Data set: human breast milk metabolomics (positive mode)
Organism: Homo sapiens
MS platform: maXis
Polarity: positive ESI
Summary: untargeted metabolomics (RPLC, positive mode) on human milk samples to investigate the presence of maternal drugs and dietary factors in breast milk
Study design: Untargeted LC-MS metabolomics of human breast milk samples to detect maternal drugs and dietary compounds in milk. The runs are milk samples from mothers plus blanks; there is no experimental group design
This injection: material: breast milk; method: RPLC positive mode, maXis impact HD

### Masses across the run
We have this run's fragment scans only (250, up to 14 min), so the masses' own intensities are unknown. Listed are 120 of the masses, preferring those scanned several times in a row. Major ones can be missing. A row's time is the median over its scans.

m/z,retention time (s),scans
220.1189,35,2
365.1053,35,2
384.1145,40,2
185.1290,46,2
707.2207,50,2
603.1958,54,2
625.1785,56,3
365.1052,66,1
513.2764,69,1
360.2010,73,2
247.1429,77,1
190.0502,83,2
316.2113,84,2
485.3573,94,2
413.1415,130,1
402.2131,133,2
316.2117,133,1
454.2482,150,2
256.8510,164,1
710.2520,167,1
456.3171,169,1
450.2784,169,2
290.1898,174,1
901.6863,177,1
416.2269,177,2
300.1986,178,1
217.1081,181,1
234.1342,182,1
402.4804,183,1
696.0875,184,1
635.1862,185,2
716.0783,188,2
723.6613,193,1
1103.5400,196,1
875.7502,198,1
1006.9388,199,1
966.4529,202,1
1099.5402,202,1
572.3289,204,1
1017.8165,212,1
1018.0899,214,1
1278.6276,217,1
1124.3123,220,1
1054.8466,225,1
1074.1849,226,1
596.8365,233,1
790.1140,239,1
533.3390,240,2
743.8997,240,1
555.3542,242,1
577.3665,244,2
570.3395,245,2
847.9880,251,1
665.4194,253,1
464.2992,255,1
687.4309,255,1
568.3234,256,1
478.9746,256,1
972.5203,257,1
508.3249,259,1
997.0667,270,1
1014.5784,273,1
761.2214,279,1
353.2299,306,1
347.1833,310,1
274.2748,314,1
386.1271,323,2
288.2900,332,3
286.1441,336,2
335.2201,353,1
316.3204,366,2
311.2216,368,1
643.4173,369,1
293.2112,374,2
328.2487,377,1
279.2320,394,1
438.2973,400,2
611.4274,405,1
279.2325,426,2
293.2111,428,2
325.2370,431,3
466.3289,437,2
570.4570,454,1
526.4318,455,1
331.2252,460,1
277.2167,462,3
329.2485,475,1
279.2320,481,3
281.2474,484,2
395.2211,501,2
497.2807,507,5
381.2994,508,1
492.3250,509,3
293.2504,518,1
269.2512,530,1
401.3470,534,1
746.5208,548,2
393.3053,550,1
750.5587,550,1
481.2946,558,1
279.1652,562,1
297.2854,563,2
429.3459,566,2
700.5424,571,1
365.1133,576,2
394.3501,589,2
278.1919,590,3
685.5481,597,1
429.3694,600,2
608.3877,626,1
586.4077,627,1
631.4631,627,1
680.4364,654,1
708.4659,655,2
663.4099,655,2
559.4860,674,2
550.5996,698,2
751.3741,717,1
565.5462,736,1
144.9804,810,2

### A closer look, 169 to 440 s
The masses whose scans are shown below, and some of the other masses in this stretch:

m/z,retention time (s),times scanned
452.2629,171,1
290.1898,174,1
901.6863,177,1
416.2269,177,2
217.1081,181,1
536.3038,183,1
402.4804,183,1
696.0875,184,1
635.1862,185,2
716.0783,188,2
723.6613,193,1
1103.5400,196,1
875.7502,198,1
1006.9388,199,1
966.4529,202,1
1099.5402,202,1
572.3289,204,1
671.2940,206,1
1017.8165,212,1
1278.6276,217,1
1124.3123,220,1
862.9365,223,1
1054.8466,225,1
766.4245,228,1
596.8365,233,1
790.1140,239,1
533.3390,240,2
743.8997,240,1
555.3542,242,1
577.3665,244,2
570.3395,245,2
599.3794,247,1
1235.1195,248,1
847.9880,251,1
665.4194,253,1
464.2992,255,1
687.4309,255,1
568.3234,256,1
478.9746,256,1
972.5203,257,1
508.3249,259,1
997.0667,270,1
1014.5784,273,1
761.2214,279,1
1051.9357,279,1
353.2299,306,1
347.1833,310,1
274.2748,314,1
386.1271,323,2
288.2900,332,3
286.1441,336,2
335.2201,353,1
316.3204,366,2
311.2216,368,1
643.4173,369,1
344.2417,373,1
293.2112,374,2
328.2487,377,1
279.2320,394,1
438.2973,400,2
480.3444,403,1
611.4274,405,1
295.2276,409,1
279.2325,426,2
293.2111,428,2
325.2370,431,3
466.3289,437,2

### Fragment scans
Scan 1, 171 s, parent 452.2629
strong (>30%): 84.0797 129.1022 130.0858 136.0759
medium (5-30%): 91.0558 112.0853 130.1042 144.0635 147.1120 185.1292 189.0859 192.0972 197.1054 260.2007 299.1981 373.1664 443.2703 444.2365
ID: By mass alone: 147.1120 C6H15N2O2+, 84.0797 C5H10N+. Commonly read as 84.0797 (lysine or pipecolate immonium), though other structures fit.

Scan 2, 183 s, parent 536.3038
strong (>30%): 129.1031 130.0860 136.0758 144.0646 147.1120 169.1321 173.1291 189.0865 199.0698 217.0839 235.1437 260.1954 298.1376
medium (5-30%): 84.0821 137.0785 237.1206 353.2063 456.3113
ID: By mass alone: 147.1120 C6H15N2O2+, 84.0821 C5H10N+. Commonly read as 84.0821 (lysine or pipecolate immonium), though other structures fit.

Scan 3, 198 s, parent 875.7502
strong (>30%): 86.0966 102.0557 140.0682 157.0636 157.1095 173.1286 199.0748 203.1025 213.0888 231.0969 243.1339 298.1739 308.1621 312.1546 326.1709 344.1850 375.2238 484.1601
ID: By mass alone: 102.0557 C4H8NO2+, 86.0966 C5H12N+. Commonly read as 86.0966 (leucine or isoleucine immonium), though other structures fit.

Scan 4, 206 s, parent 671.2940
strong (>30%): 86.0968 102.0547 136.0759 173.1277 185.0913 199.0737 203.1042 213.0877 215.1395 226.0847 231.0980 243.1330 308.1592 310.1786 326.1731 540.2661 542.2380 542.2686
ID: By mass alone: 102.0547 C4H8NO2+, 86.0968 C5H12N+. Commonly read as 86.0968 (leucine or isoleucine immonium), though other structures fit.

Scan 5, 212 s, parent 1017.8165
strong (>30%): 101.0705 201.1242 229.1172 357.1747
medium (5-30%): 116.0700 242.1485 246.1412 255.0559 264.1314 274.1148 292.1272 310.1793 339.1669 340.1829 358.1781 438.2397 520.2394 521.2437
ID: By mass alone: 116.0700 C5H10NO2+, 101.0705 C4H9N2O+.

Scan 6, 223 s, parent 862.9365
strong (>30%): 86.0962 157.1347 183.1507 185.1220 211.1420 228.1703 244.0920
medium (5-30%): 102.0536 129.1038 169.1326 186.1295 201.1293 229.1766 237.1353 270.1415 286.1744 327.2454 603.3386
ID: By mass alone: 129.1038 C6H13N2O+, 102.0536 C4H8NO2+, 86.0962 C5H12N+. Commonly read as 86.0962 (leucine or isoleucine immonium), though other structures fit.

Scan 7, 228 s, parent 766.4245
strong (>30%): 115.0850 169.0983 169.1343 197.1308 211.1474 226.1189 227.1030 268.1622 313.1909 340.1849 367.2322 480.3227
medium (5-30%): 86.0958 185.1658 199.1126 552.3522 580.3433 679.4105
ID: By mass alone: 86.0958 C5H12N+. Commonly read as 86.0958 (leucine or isoleucine immonium), though other structures fit.

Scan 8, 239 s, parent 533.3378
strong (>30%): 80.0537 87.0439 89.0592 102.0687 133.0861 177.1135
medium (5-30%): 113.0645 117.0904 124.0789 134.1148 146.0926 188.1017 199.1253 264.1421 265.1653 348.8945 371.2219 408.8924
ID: By mass alone: 89.0592 C4H9O2+, 87.0439 C4H7O2+. Commonly read as 89.0592 (polyethylene glycol unit), though other structures fit.

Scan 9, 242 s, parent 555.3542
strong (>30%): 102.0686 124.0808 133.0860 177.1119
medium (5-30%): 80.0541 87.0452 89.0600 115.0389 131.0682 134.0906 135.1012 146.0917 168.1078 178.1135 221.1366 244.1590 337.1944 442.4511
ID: By mass alone: 135.1012 C6H15O3+, 89.0600 C4H9O2+, 87.0452 C4H7O2+. Commonly read as 89.0600 (polyethylene glycol unit), though other structures fit.

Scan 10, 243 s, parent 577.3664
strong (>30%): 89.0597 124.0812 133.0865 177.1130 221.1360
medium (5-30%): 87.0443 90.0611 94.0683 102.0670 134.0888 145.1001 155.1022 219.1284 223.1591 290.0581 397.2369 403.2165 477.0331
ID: By mass alone: 89.0597 C4H9O2+, 87.0443 C4H7O2+. Commonly read as 89.0597 (polyethylene glycol unit), though other structures fit.

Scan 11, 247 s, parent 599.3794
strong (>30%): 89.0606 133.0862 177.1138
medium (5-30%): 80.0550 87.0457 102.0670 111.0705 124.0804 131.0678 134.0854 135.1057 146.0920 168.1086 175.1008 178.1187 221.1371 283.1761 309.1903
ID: By mass alone: 89.0606 C4H9O2+, 87.0457 C4H7O2+. Commonly read as 89.0606 (polyethylene glycol unit), though other structures fit.

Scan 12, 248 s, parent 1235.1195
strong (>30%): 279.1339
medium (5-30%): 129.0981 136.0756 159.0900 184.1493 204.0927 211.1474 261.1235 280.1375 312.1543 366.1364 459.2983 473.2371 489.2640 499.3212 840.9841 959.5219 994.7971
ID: No confident match or formula.

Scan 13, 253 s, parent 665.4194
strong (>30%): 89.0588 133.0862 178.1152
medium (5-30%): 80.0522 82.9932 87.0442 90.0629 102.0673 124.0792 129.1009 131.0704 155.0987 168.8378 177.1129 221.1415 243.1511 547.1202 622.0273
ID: By mass alone: 89.0588 C4H9O2+, 87.0442 C4H7O2+. Commonly read as 89.0588 (polyethylene glycol unit), though other structures fit.

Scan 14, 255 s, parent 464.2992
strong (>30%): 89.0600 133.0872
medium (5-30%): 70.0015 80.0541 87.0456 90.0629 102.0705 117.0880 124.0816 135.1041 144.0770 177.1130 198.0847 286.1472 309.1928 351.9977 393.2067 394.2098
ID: By mass alone: 89.0600 C4H9O2+, 87.0456 C4H7O2+. Commonly read as 89.0600 (polyethylene glycol unit), though other structures fit.

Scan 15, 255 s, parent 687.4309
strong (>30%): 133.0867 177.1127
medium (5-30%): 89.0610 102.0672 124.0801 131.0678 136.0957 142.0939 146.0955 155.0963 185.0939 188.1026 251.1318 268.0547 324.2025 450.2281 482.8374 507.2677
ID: By mass alone: 136.0957 C5H14NO3+, 89.0610 C4H9O2+. Commonly read as 89.0610 (polyethylene glycol unit), though other structures fit.

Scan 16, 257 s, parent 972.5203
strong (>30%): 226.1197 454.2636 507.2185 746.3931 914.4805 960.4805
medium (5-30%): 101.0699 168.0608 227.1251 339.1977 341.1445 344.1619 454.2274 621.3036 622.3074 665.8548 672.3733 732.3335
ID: By mass alone: 101.0699 C4H9N2O+.

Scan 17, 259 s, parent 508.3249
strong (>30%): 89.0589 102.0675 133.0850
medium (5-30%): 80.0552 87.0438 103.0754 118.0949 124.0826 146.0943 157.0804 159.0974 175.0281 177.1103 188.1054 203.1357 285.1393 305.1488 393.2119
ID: By mass alone: 89.0589 C4H9O2+, 87.0438 C4H7O2+. Commonly read as 89.0589 (polyethylene glycol unit), though other structures fit.

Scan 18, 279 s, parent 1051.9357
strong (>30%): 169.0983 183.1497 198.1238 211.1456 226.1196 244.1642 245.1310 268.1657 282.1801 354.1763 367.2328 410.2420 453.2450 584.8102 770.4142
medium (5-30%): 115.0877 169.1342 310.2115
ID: By mass alone: 115.0877 C5H11N2O+.

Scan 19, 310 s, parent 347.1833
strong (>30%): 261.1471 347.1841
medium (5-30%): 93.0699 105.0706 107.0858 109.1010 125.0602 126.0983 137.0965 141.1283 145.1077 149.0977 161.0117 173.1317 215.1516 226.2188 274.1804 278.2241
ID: By mass alone: 105.0706 C8H9+.

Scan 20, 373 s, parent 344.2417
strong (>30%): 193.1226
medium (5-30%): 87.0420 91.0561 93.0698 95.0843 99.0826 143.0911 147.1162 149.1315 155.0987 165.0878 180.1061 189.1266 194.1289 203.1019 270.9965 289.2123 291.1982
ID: No confident match or formula.

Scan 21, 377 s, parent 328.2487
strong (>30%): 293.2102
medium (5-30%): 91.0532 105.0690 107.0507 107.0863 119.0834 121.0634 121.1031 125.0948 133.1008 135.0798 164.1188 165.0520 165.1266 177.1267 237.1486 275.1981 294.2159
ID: Best ion formula, uncertain: C18H34NO4+. (p = 0.84).
Peaks:
- 91.0532 C7H7+
- 105.0690 C8H9+
- 107.0507 C7H7O+
- 107.0863 C8H11+
- 121.0634 C8H9O+
- 121.1031 C9H13+
- 125.0948 C8H13O+
- 133.1008 C10H13+
- 135.0798 C9H11O+
- 165.1266 C11H17O+
- 177.1267 C12H17O+
- 293.2102 C18H29O3+

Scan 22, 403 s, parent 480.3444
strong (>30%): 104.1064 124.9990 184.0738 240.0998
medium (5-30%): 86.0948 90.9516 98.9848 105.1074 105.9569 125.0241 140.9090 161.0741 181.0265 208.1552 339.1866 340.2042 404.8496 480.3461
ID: Likely formula C24H50NO6P ([M+H]+, ion C24H51NO6P+). (p = 0.78). Likely class: Glycerophospholipids.
Peaks:
- 98.9848 H4O4P+
- 104.1064 C5H14NO+
- 124.9990 C2H6O4P+
- 125.0241 C6H5O3+
- 181.0265 C5H10O5P+
- 184.0738 C5H15NO4P+
- 240.0998 C8H19NO5P+
- 480.3461 C24H51NO6P+ precursor

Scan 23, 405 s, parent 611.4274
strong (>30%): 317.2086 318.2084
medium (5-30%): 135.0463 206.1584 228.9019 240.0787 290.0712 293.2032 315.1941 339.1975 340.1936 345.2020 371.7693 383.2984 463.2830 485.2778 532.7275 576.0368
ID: Best ion formula, uncertain: C36H60NaO6+. This ion alone may not settle the call. (p = 0.84).
Peaks:
- 345.2020 C19H30NaO4+
- 383.2984 C26H39O2+

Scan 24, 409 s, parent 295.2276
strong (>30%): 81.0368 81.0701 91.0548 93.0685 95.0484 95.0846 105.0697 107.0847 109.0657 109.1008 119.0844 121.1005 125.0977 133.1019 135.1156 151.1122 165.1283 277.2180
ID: A weak lead: FA 18:3;O, C18H30O3, [M+H]+. (p = 0.68).
Peaks:
- 81.0701 C6H9+
- 91.0548 C7H7+
- 93.0685 C7H9+
- 95.0484 C6H7O+
- 95.0846 C7H11+
- 105.0697 C8H9+
- 107.0847 C8H11+
- 109.0657 C7H9O+
- 109.1008 C8H13+
- 119.0844 C9H11+
- 121.1005 C9H13+
- 125.0977 C8H13O+
- 133.1019 C10H13+
- 135.1156 C10H15+
- 151.1122 C10H15O+
- 165.1283 C11H17O+
- 277.2180 C18H29O2+

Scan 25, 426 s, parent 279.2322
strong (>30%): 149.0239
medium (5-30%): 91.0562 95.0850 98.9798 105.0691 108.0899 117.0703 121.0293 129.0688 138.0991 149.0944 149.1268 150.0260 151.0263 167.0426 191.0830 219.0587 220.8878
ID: Best ion formula, uncertain: C18H31O2+. This scan alone may not settle the call. Some main peaks are unassigned, so the spectrum may be mixed.

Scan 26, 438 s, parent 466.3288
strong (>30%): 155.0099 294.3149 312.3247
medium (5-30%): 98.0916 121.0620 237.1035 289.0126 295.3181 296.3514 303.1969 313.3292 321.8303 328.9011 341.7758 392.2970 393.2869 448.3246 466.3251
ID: A weak lead: LPE O-18:1, C23H48NO6P, [M+H]+. (p = 0.61).
Peaks:
- 155.0099 C3H8O5P+
- 294.3149 C20H40N+
- 312.3247 C20H42NO+
- 392.2970 C20H43NO4P+
- 466.3251 C23H49NO6P+ precursor

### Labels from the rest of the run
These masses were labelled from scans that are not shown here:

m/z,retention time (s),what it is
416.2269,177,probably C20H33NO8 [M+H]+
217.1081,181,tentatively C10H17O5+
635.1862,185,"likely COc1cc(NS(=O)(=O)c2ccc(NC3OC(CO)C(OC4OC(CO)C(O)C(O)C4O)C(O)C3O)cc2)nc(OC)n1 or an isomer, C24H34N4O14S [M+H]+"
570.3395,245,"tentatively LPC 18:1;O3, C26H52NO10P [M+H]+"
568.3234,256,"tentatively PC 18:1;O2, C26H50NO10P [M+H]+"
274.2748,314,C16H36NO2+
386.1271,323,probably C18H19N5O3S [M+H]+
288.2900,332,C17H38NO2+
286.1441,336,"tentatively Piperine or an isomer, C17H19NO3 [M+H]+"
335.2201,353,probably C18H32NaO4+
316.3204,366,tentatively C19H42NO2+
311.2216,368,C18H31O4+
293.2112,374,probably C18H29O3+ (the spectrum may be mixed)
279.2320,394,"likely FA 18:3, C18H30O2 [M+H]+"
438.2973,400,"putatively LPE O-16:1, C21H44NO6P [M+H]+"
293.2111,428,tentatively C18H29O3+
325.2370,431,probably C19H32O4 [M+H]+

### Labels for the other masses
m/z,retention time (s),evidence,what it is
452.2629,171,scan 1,unknown
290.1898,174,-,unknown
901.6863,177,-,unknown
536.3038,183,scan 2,unknown
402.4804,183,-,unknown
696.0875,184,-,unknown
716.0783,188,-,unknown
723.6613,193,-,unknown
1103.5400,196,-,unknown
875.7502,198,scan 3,unknown
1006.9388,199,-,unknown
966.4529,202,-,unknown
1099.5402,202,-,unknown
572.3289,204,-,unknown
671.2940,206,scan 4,unknown
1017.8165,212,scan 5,unknown
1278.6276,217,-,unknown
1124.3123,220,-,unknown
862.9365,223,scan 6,unknown
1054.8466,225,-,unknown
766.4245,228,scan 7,unknown
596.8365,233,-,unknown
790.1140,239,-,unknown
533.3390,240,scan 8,unknown
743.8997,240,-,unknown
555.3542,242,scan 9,unknown
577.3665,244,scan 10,unknown
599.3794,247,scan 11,unknown
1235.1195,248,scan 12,unknown
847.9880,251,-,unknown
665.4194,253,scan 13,unknown
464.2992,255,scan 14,unknown
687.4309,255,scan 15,unknown
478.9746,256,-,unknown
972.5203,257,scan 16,unknown
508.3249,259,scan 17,unknown
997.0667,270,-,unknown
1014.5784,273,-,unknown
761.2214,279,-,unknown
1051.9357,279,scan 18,unknown
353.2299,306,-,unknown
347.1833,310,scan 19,unknown
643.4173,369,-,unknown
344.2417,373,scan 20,unknown
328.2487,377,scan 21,tentatively C18H34NO4+
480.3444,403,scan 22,probably C24H50NO6P [M+H]+
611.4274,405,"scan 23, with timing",probably [2M+Na]+ of the molecule that gives 295.2276 (tentatively FA 18:3;O)
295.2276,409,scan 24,"tentatively FA 18:3;O, C18H30O3 [M+H]+"
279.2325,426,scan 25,tentatively C18H31O2+ (the spectrum may be mixed)
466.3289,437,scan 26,"tentatively LPE O-18:1, C23H48NO6P [M+H]+"

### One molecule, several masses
- At 409 s, 2 masses probably come from one molecule, tentatively FA 18:3;O (C18H30O3): 295.2276 [M+H]+ and 611.4274 [2M+Na]+.